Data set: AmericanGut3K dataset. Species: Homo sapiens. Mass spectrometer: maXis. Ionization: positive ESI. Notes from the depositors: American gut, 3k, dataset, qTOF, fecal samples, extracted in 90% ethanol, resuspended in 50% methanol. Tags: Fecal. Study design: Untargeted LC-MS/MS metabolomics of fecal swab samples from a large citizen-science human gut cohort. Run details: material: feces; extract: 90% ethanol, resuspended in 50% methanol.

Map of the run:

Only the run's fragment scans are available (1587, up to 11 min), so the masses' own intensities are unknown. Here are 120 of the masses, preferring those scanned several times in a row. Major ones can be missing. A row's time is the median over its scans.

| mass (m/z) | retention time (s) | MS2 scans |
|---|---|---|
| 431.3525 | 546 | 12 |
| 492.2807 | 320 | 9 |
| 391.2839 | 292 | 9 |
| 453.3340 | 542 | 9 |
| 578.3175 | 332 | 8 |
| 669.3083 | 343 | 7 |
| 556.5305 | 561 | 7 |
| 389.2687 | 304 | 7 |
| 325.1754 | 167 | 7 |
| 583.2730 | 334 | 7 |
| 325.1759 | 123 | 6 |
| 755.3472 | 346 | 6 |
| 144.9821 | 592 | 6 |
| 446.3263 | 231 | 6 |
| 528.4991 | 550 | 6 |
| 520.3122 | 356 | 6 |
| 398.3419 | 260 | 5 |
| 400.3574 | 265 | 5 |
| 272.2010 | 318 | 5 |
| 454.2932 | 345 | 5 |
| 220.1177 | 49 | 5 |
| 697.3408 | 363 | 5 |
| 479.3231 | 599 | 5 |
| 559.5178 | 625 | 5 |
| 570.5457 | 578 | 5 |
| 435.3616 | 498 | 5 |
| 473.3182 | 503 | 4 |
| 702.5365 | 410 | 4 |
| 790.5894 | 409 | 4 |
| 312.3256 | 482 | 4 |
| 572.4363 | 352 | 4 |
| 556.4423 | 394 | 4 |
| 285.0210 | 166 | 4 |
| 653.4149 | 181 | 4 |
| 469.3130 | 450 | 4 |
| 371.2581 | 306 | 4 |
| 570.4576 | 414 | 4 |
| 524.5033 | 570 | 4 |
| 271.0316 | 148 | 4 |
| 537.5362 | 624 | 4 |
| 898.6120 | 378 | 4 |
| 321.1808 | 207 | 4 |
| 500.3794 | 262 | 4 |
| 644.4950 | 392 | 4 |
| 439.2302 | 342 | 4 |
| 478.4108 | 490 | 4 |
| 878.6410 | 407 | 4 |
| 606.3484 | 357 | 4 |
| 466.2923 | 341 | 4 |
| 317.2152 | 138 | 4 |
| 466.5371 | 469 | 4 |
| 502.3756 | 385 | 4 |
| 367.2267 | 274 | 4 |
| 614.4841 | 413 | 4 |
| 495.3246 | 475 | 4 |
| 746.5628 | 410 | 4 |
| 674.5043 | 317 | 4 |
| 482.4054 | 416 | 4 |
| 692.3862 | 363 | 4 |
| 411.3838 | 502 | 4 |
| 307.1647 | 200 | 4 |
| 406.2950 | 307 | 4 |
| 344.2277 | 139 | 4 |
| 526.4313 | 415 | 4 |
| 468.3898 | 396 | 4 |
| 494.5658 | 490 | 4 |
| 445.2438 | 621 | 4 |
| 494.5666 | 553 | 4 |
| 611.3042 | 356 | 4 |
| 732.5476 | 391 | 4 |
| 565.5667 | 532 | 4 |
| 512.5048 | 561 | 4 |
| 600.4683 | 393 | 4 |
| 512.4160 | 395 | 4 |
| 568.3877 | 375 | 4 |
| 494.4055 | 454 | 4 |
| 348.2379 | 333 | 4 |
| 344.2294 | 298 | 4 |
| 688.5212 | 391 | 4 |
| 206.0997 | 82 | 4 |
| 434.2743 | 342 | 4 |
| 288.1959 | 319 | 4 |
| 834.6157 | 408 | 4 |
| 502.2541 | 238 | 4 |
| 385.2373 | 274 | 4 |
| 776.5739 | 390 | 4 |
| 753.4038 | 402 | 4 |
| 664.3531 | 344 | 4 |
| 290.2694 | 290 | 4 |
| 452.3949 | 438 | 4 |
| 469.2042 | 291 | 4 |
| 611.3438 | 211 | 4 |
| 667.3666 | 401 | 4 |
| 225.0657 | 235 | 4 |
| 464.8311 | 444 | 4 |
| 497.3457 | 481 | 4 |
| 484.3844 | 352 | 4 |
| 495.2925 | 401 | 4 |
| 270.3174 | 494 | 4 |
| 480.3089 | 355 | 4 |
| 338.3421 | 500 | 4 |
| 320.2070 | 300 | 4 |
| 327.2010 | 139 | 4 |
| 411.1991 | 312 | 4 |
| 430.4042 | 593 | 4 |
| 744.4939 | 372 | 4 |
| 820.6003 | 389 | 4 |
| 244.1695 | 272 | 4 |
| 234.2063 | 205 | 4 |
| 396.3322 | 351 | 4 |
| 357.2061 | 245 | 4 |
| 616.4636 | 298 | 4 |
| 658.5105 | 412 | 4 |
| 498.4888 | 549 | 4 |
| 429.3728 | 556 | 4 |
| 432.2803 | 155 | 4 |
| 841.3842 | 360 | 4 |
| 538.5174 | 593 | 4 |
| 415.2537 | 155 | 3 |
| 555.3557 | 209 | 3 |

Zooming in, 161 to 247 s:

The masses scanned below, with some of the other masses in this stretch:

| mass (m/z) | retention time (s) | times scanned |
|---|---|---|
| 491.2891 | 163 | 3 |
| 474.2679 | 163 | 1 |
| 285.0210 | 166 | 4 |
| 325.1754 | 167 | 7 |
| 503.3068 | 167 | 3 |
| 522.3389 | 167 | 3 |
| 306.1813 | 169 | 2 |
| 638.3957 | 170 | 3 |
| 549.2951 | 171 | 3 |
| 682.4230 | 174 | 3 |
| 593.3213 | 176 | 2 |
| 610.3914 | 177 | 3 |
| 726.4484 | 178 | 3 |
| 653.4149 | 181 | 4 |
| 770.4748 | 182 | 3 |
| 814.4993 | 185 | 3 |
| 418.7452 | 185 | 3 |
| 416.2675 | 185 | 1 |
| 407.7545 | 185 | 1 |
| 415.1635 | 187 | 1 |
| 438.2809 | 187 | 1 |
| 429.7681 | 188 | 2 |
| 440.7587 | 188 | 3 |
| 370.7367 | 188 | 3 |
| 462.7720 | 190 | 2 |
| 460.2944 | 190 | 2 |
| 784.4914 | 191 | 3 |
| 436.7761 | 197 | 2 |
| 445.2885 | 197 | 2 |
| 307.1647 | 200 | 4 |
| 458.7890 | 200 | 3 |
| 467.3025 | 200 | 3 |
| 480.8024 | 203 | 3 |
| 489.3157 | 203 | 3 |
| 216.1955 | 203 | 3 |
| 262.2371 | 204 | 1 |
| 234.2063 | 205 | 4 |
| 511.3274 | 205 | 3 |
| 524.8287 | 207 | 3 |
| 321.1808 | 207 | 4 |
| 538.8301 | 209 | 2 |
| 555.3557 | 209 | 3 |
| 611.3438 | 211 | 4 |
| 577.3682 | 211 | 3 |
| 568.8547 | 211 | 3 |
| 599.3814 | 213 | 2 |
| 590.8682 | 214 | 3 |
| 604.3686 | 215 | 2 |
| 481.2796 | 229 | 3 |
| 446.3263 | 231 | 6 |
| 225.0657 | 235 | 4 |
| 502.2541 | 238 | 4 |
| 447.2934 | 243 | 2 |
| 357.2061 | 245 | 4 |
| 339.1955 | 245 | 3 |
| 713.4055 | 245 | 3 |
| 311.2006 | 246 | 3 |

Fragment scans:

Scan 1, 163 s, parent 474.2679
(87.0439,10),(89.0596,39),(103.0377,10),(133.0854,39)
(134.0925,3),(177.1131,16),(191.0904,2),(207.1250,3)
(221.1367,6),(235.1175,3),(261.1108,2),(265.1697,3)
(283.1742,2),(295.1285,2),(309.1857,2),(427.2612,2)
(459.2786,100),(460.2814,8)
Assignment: By mass alone: 89.0596 C4H9O2+, 87.0439 C4H7O2+. Possible markers: 89.0596 (polyethylene glycol unit).

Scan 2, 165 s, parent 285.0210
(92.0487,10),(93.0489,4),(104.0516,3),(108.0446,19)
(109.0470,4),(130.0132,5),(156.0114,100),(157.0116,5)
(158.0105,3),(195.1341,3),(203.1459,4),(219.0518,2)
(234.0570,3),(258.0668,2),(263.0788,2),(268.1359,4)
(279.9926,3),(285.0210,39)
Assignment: Level 3: C10H9ClN4O2S | [M+H]+ | Sulfachloropyridazine or isomer | Nc1ccc(S(=O)(=O)Nc2ccc(Cl)nn2)cc1 Alternative with the same formula: Sulfaclozine (Nc1ccc(S(=O)(=O)Nc2cncc(Cl)n2)cc1).
Fragment ions: m/z 285.0210 C10H10ClN4O2S+ precursor; m/z 156.0114 C6H6NO2S+ loss of C4H4ClN3; m/z 108.0446 C6H6NO+ loss of C4H4ClN3OS; m/z 92.0487 C6H6N+ loss of C4H4ClN3O2S

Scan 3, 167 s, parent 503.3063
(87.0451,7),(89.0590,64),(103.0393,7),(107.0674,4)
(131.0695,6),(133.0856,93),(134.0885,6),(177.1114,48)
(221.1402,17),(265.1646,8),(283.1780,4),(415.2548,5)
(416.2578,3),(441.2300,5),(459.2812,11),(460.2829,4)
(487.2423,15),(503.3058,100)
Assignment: Formula C22H46O12, ion [M+H]+. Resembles undecaethylene glycol (OCCOCCOCCOCCOCCOCCOCCOCCOCCOCCOCCO) but not peak for peak; possibly an isomer. Belongs to Organic oxygen compounds / Organooxygen compounds.
Fragment ions: m/z 503.3058 C22H47O12+ precursor; m/z 459.2812 C20H43O11+ loss of C2H4O; m/z 265.1646 C12H25O6+; m/z 177.1114 C8H17O4+; m/z 133.0856 C6H13O3+; m/z 131.0695 C6H11O3+; m/z 89.0590 C4H9O2+

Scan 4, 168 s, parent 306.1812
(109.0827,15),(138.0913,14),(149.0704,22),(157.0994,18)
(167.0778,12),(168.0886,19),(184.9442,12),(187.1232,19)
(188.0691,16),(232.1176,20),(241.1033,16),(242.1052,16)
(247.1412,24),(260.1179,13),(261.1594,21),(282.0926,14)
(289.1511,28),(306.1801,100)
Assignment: C16H24N3O3+; most likely C16H23N3O3 as [M+H]+. No structure assigned.

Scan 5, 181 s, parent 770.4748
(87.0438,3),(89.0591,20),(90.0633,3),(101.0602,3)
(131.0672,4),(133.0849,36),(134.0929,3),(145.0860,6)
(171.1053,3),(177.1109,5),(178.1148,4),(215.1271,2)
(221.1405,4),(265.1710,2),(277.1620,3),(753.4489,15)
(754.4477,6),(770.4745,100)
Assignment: Tentative composition C33H72NO18+.
Fragment ions: m/z 770.4745 C33H72NO18+ precursor; m/z 753.4489 C33H69O18+ loss of NH3; m/z 221.1405 C13H19NO2+•; m/z 215.1271 C11H19O4+; m/z 177.1109 C8H17O4+; m/z 145.0860 C7H13O3+; m/z 133.0849 C6H13O3+; m/z 101.0602 C5H9O2+; m/z 89.0591 C4H9O2+; m/z 87.0438 C4H7O2+

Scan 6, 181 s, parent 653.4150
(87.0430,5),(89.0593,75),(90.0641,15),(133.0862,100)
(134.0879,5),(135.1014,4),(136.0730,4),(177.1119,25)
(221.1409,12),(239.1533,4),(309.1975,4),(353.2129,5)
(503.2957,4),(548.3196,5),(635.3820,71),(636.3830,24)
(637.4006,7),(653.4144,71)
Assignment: By mass alone: 133.0862 C6H13O3+, 89.0593 C4H9O2+, 87.0430 C4H7O2+. Possible markers: 133.0862 (polyethylene glycol unit), 89.0593 (polyethylene glycol unit).

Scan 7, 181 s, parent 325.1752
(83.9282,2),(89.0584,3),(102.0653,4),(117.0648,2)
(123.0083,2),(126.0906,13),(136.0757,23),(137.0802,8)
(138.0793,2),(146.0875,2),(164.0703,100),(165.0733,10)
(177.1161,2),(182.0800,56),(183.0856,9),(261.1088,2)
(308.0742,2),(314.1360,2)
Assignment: Tentative composition C16H25N2O5+. This scan alone may not settle the call.
Fragment ions: m/z 182.0800 C9H12NO3+ loss of C7H13NO2; m/z 164.0703 C9H10NO2+ loss of C7H15NO3; m/z 136.0757 C8H10NO+ loss of C8H15NO4; m/z 126.0906 C7H12NO+ loss of C9H13NO4

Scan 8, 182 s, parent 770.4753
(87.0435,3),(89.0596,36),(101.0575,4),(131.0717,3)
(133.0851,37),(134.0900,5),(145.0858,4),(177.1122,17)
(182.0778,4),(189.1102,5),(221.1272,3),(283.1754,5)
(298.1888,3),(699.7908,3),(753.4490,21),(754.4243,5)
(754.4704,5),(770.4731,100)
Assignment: Tentative composition C33H72NO18+.
Fragment ions: m/z 770.4731 C33H72NO18+ precursor; m/z 753.4490 C33H69O18+ loss of NH3; m/z 283.1754 C12H27O7+; m/z 177.1122 C8H17O4+; m/z 145.0858 C7H13O3+; m/z 133.0851 C6H13O3+; m/z 89.0596 C4H9O2+; m/z 87.0435 C4H7O2+

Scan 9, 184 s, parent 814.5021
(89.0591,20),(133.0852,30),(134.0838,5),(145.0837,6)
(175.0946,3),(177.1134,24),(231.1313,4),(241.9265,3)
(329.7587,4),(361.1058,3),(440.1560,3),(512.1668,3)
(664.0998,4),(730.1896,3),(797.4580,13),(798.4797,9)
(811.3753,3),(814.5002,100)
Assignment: Tentative composition C35H76NO19+.
Fragment ions: m/z 814.5002 C35H76NO19+ precursor; m/z 440.1560 C20H26NO10+; m/z 361.1058 C22H17O5+; m/z 177.1134 C11H15NO+•; m/z 133.0852 C6H13O3+; m/z 89.0591 C4H9O2+

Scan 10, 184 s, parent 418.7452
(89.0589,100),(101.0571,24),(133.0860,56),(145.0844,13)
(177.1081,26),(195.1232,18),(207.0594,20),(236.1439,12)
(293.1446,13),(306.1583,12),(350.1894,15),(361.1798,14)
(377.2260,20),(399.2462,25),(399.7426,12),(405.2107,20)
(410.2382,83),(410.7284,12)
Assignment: By mass alone: 133.0860 C6H13O3+, 89.0589 C4H9O2+. Possible markers: 133.0860 (polyethylene glycol unit), 89.0589 (polyethylene glycol unit).

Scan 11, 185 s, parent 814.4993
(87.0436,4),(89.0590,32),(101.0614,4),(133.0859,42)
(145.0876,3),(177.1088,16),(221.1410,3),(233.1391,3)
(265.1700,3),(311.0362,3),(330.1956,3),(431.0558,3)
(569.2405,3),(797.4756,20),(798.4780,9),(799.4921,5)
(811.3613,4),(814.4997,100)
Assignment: Tentatively OCCOCCOCCOCCOCC(COCCOCCOCCO)(COCCOCCOCCOCCO)COCCOCCOCCOCCO (C35H72O19, [M+NH4]+). This scan alone may not settle the call.
Fragment ions: m/z 814.4997 C35H76NO19+ precursor; m/z 797.4756 C35H73O19+ loss of NH3; m/z 233.1391 C11H21O5+; m/z 133.0859 C6H13O3+; m/z 89.0590 C4H9O2+; m/z 87.0436 C4H7O2+
Candidates for C35H72O19 [M+NH4]+, with the chance of each: OCCOCCOCCOCCOCC(COCCOCCOCCO)(COCCOCCOCCOCCO)COCCOCCOCCOCCO 65%; other 35%

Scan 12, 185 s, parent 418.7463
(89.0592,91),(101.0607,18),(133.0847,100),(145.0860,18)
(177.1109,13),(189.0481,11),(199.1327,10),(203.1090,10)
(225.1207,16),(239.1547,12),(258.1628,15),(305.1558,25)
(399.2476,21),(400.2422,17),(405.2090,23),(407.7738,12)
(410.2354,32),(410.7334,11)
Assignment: By mass alone: 145.0860 C7H13O3+, 89.0592 C4H9O2+. Possible markers: 89.0592 (polyethylene glycol unit).

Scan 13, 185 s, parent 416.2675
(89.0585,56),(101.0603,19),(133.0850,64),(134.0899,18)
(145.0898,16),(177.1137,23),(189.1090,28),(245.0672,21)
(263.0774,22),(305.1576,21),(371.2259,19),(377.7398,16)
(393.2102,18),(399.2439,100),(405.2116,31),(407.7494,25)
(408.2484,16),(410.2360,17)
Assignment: By mass alone: 101.0603 C5H9O2+, 89.0585 C4H9O2+. Possible markers: 89.0585 (polyethylene glycol unit).

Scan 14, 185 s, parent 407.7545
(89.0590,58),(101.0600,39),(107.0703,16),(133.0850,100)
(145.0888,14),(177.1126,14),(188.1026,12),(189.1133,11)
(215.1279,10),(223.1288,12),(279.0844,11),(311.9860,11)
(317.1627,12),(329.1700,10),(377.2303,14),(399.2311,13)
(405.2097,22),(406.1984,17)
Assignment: By mass alone: 107.0703 C4H11O3+, 101.0600 C5H9O2+, 89.0590 C4H9O2+. Possible markers: 89.0590 (polyethylene glycol unit).

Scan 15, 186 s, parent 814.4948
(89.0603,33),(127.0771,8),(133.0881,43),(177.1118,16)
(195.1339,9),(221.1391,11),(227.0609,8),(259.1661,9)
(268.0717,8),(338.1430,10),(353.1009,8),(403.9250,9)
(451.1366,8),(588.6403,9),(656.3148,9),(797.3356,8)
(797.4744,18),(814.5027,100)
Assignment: Tentative composition C35H76NO19+. This scan alone may not settle the call.

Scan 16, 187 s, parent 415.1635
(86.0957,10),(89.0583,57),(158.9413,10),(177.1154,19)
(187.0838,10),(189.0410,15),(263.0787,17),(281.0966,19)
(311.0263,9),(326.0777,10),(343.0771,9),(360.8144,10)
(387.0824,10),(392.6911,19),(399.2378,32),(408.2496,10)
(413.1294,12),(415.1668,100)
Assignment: By mass alone: 86.0957 C5H12N+. Possible markers: 86.0957 (leucine or isoleucine immonium).

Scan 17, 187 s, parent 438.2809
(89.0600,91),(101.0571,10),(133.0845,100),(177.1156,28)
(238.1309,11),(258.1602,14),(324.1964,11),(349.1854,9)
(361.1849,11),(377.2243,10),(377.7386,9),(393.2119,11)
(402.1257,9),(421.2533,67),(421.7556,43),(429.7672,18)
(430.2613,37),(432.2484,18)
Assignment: Candidate ion formulas, none certain: C19H40N3O8+ 0.11. Precursor loses NH3 to 421.2533. By mass alone: 89.0600 C4H9O2+. Possible markers: 89.0600 (polyethylene glycol unit).

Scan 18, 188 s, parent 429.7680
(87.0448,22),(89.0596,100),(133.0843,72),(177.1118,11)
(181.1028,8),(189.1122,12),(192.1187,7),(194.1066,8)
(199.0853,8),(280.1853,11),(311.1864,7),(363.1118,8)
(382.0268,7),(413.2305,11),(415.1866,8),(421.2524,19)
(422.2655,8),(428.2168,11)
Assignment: By mass alone: 89.0596 C4H9O2+, 87.0448 C4H7O2+. Possible markers: 89.0596 (polyethylene glycol unit).

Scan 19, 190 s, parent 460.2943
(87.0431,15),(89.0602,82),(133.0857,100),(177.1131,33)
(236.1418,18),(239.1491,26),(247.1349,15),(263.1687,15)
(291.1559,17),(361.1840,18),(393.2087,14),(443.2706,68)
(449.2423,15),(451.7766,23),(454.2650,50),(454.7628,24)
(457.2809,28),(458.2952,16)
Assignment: Tentative composition C20H46NO8S+.

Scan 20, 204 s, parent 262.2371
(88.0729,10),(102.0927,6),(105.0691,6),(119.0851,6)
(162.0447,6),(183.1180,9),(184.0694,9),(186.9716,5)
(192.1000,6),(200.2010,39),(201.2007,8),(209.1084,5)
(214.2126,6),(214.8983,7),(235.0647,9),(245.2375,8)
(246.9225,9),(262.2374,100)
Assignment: Ion formula C14H32NO3+; adduct and structure open. This scan alone may not settle the call.

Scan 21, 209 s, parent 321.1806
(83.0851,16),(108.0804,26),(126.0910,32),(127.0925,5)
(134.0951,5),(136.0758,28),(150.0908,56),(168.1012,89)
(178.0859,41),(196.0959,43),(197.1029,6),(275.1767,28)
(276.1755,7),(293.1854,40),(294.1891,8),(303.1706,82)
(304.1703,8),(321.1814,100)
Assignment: Ion formula C17H25N2O4+; adduct and structure open.
Fragment ions: m/z 321.1814 C17H25N2O4+ precursor; m/z 303.1706 C17H23N2O3+ loss of H2O; m/z 293.1854 C16H25N2O3+ loss of CO; m/z 196.0959 C10H14NO3+ loss of C7H11NO; m/z 178.0859 C10H12NO2+ loss of C7H13NO2; m/z 168.1012 C9H14NO2+ loss of C8H11NO2; m/z 150.0908 C9H12NO+ loss of C8H13NO3; m/z 136.0758 C8H10NO+ loss of C9H15NO3; m/z 134.0951 C9H12N+ loss of C8H13NO4; m/z 126.0910 C7H12NO+ loss of C10H13NO3; m/z 108.0804 C7H10N+; m/z 83.0851 C6H11+

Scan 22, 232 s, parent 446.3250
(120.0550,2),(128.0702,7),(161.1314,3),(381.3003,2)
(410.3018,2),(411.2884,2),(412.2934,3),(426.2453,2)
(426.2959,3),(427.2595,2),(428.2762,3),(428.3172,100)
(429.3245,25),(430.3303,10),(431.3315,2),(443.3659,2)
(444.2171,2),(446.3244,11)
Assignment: Ion formula C27H44NO4+; adduct and structure open. Likely class: Steroids and steroid derivatives.
Fragment ions: m/z 446.3244 C27H44NO4+ precursor; m/z 429.3245 C27H43NO3+•; m/z 428.3172 C27H42NO3+ loss of H2O; m/z 128.0702 C6H10NO2+

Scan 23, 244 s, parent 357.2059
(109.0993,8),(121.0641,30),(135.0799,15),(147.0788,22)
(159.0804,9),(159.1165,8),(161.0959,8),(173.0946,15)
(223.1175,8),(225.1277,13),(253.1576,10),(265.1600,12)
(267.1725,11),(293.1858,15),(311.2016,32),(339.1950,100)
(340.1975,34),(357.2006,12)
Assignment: C22H29O4+; most likely C22H28O4 as [M+H]+. No structure assigned. Likely class: Steroids and steroid derivatives.
Fragment ions: m/z 339.1950 C22H27O3+ loss of H2O; m/z 311.2016 C21H27O2+ loss of CH2O2; m/z 267.1725 C19H23O+ loss of C3H6O3; m/z 253.1576 C18H21O+ loss of C4H8O3; m/z 225.1277 C16H17O+ loss of C6H12O3; m/z 173.0946 C12H13O+ loss of C10H16O3; m/z 161.0959 C11H13O+ loss of C11H16O3; m/z 159.1165 C12H15+ loss of C10H14O4; m/z 159.0804 C11H11O+ loss of C11H18O3; m/z 135.0799 C9H11O+; m/z 121.0641 C8H9O+
Candidates for C22H28O4 [M+H]+, with the chance of each: CC(C(=O)O)C1CCC2C3CCC4=CC(=O)C=CC4(C)C3C(=O)CC12C 8%; CC1CC2C3CCC4=CC(=O)C=CC4(C)C3CCC2(C)C1C(=O)C(=O)O 5%; CC(C(=O)O)C1CCC2C3CCC4=CC(=O)C=CC4(C)C3CC(=O)C12C (in silico) 5%; CC1CC2C3CCC4=CC(=O)C=CC4(C)C34OC4CC2(C)C1C(=O)CO 4%; other 78%

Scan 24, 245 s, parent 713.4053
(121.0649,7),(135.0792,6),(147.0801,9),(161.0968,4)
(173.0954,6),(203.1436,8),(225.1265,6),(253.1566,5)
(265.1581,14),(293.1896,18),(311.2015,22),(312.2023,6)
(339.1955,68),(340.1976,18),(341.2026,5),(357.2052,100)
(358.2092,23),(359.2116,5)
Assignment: Comes out with scan 23, and the two masses fit one molecule, C22H28O4, as [M+H]+ there and [2M+H]+ here. The ion is then C44H57O8+.
Fragment ions: m/z 357.2052 C22H29O4+; m/z 339.1955 C22H27O3+; m/z 311.2015 C21H27O2+; m/z 293.1896 C21H25O+; m/z 265.1581 C19H21O+; m/z 253.1566 C18H21O+; m/z 225.1265 C16H17O+; m/z 203.1436 C14H19O+; m/z 173.0954 C12H13O+; m/z 147.0801 C10H11O+; m/z 135.0792 C9H11O+; m/z 121.0649 C8H9O+

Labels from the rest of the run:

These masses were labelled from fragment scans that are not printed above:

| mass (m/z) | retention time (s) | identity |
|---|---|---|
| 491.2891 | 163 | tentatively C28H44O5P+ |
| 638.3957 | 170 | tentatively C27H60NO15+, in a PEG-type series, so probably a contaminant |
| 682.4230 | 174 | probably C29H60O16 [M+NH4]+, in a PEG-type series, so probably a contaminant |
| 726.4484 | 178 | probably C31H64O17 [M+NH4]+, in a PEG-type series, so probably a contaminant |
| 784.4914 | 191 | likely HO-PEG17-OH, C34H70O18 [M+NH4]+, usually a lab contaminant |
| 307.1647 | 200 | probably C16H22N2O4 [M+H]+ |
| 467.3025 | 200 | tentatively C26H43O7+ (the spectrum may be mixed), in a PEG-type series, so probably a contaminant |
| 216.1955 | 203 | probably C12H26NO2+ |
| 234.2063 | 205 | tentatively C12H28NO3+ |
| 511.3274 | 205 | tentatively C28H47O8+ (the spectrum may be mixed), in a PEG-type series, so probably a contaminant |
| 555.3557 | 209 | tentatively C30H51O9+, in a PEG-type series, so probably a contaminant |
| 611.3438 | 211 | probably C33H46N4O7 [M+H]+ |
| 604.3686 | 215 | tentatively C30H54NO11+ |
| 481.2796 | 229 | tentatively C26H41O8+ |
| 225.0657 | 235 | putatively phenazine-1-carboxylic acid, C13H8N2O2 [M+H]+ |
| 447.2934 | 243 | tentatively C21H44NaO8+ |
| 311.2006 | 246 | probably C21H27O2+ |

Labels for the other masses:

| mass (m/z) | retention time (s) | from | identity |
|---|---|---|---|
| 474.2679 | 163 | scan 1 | unknown |
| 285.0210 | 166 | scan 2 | tentatively Sulfachloropyridazine or an isomer, C10H9ClN4O2S [M+H]+, often an added standard |
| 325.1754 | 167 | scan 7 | tentatively C16H25N2O5+ |
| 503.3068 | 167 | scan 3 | tentatively undecaethylene glycol or an isomer, C22H46O12 [M+H]+, usually a lab contaminant |
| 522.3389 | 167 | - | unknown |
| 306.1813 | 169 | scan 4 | probably C16H23N3O3 [M+H]+ |
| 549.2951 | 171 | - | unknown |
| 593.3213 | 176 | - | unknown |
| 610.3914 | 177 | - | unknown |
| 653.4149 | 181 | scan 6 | unknown |
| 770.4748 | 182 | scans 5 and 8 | tentatively C33H72NO18+, in a PEG-type series, so probably a contaminant |
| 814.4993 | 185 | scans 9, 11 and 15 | tentatively OCCOCCOCCOCCOCC(COCCOCCOCCO)(COCCOCCOCCOCCO)COCCOCCOCCOCCO, C35H72O19 [M+NH4]+, usually a lab contaminant |
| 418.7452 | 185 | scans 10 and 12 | unknown |
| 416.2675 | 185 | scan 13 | unknown |
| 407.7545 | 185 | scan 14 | unknown |
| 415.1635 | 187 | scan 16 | unknown |
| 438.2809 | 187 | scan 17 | unknown |
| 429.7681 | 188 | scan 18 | unknown |
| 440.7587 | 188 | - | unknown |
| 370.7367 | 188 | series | likely an ethoxylated polymer, in a series 44.026 Da apart in neutral mass |
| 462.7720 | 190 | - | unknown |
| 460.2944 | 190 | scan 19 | tentatively C20H46NO8S+ |
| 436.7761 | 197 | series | likely an ethoxylated polymer, in a series 44.026 Da apart in neutral mass |
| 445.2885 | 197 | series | likely an ethoxylated polymer, in a series 44.026 Da apart in neutral mass |
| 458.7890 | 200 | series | likely an ethoxylated polymer, in a series 44.026 Da apart in neutral mass |
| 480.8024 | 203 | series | likely an ethoxylated polymer, in a series 44.026 Da apart in neutral mass |
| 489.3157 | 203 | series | likely an ethoxylated polymer, in a series 44.026 Da apart in neutral mass |
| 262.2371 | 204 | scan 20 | probably C14H32NO3+ |
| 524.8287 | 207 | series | likely an ethoxylated polymer, in a series 44.026 Da apart in neutral mass |
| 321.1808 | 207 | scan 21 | C17H25N2O4+ |
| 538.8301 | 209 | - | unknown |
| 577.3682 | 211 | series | likely an ethoxylated polymer, in a series 44.026 Da apart in neutral mass |
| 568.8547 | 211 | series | likely an ethoxylated polymer, in a series 44.026 Da apart in neutral mass |
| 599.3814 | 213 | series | likely an ethoxylated polymer, in a series 44.026 Da apart in neutral mass |
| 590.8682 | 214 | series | likely an ethoxylated polymer, in a series 44.026 Da apart in neutral mass |
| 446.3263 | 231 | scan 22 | C27H44NO4+ |
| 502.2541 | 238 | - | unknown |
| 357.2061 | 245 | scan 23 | probably C22H28O4 [M+H]+ |
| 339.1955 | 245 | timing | probably [M+H-H2O]+ of the molecule that gives 357.2061 (C22H28O4) |
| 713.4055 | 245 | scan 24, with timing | probably [2M+H]+ of the molecule that gives 357.2061 (C22H28O4) |

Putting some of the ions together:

- At 245 s, 3 masses probably come from one molecule, C22H28O4: 357.2061 [M+H]+, 339.1955 [M+H-H2O]+ and 713.4055 [2M+H]+.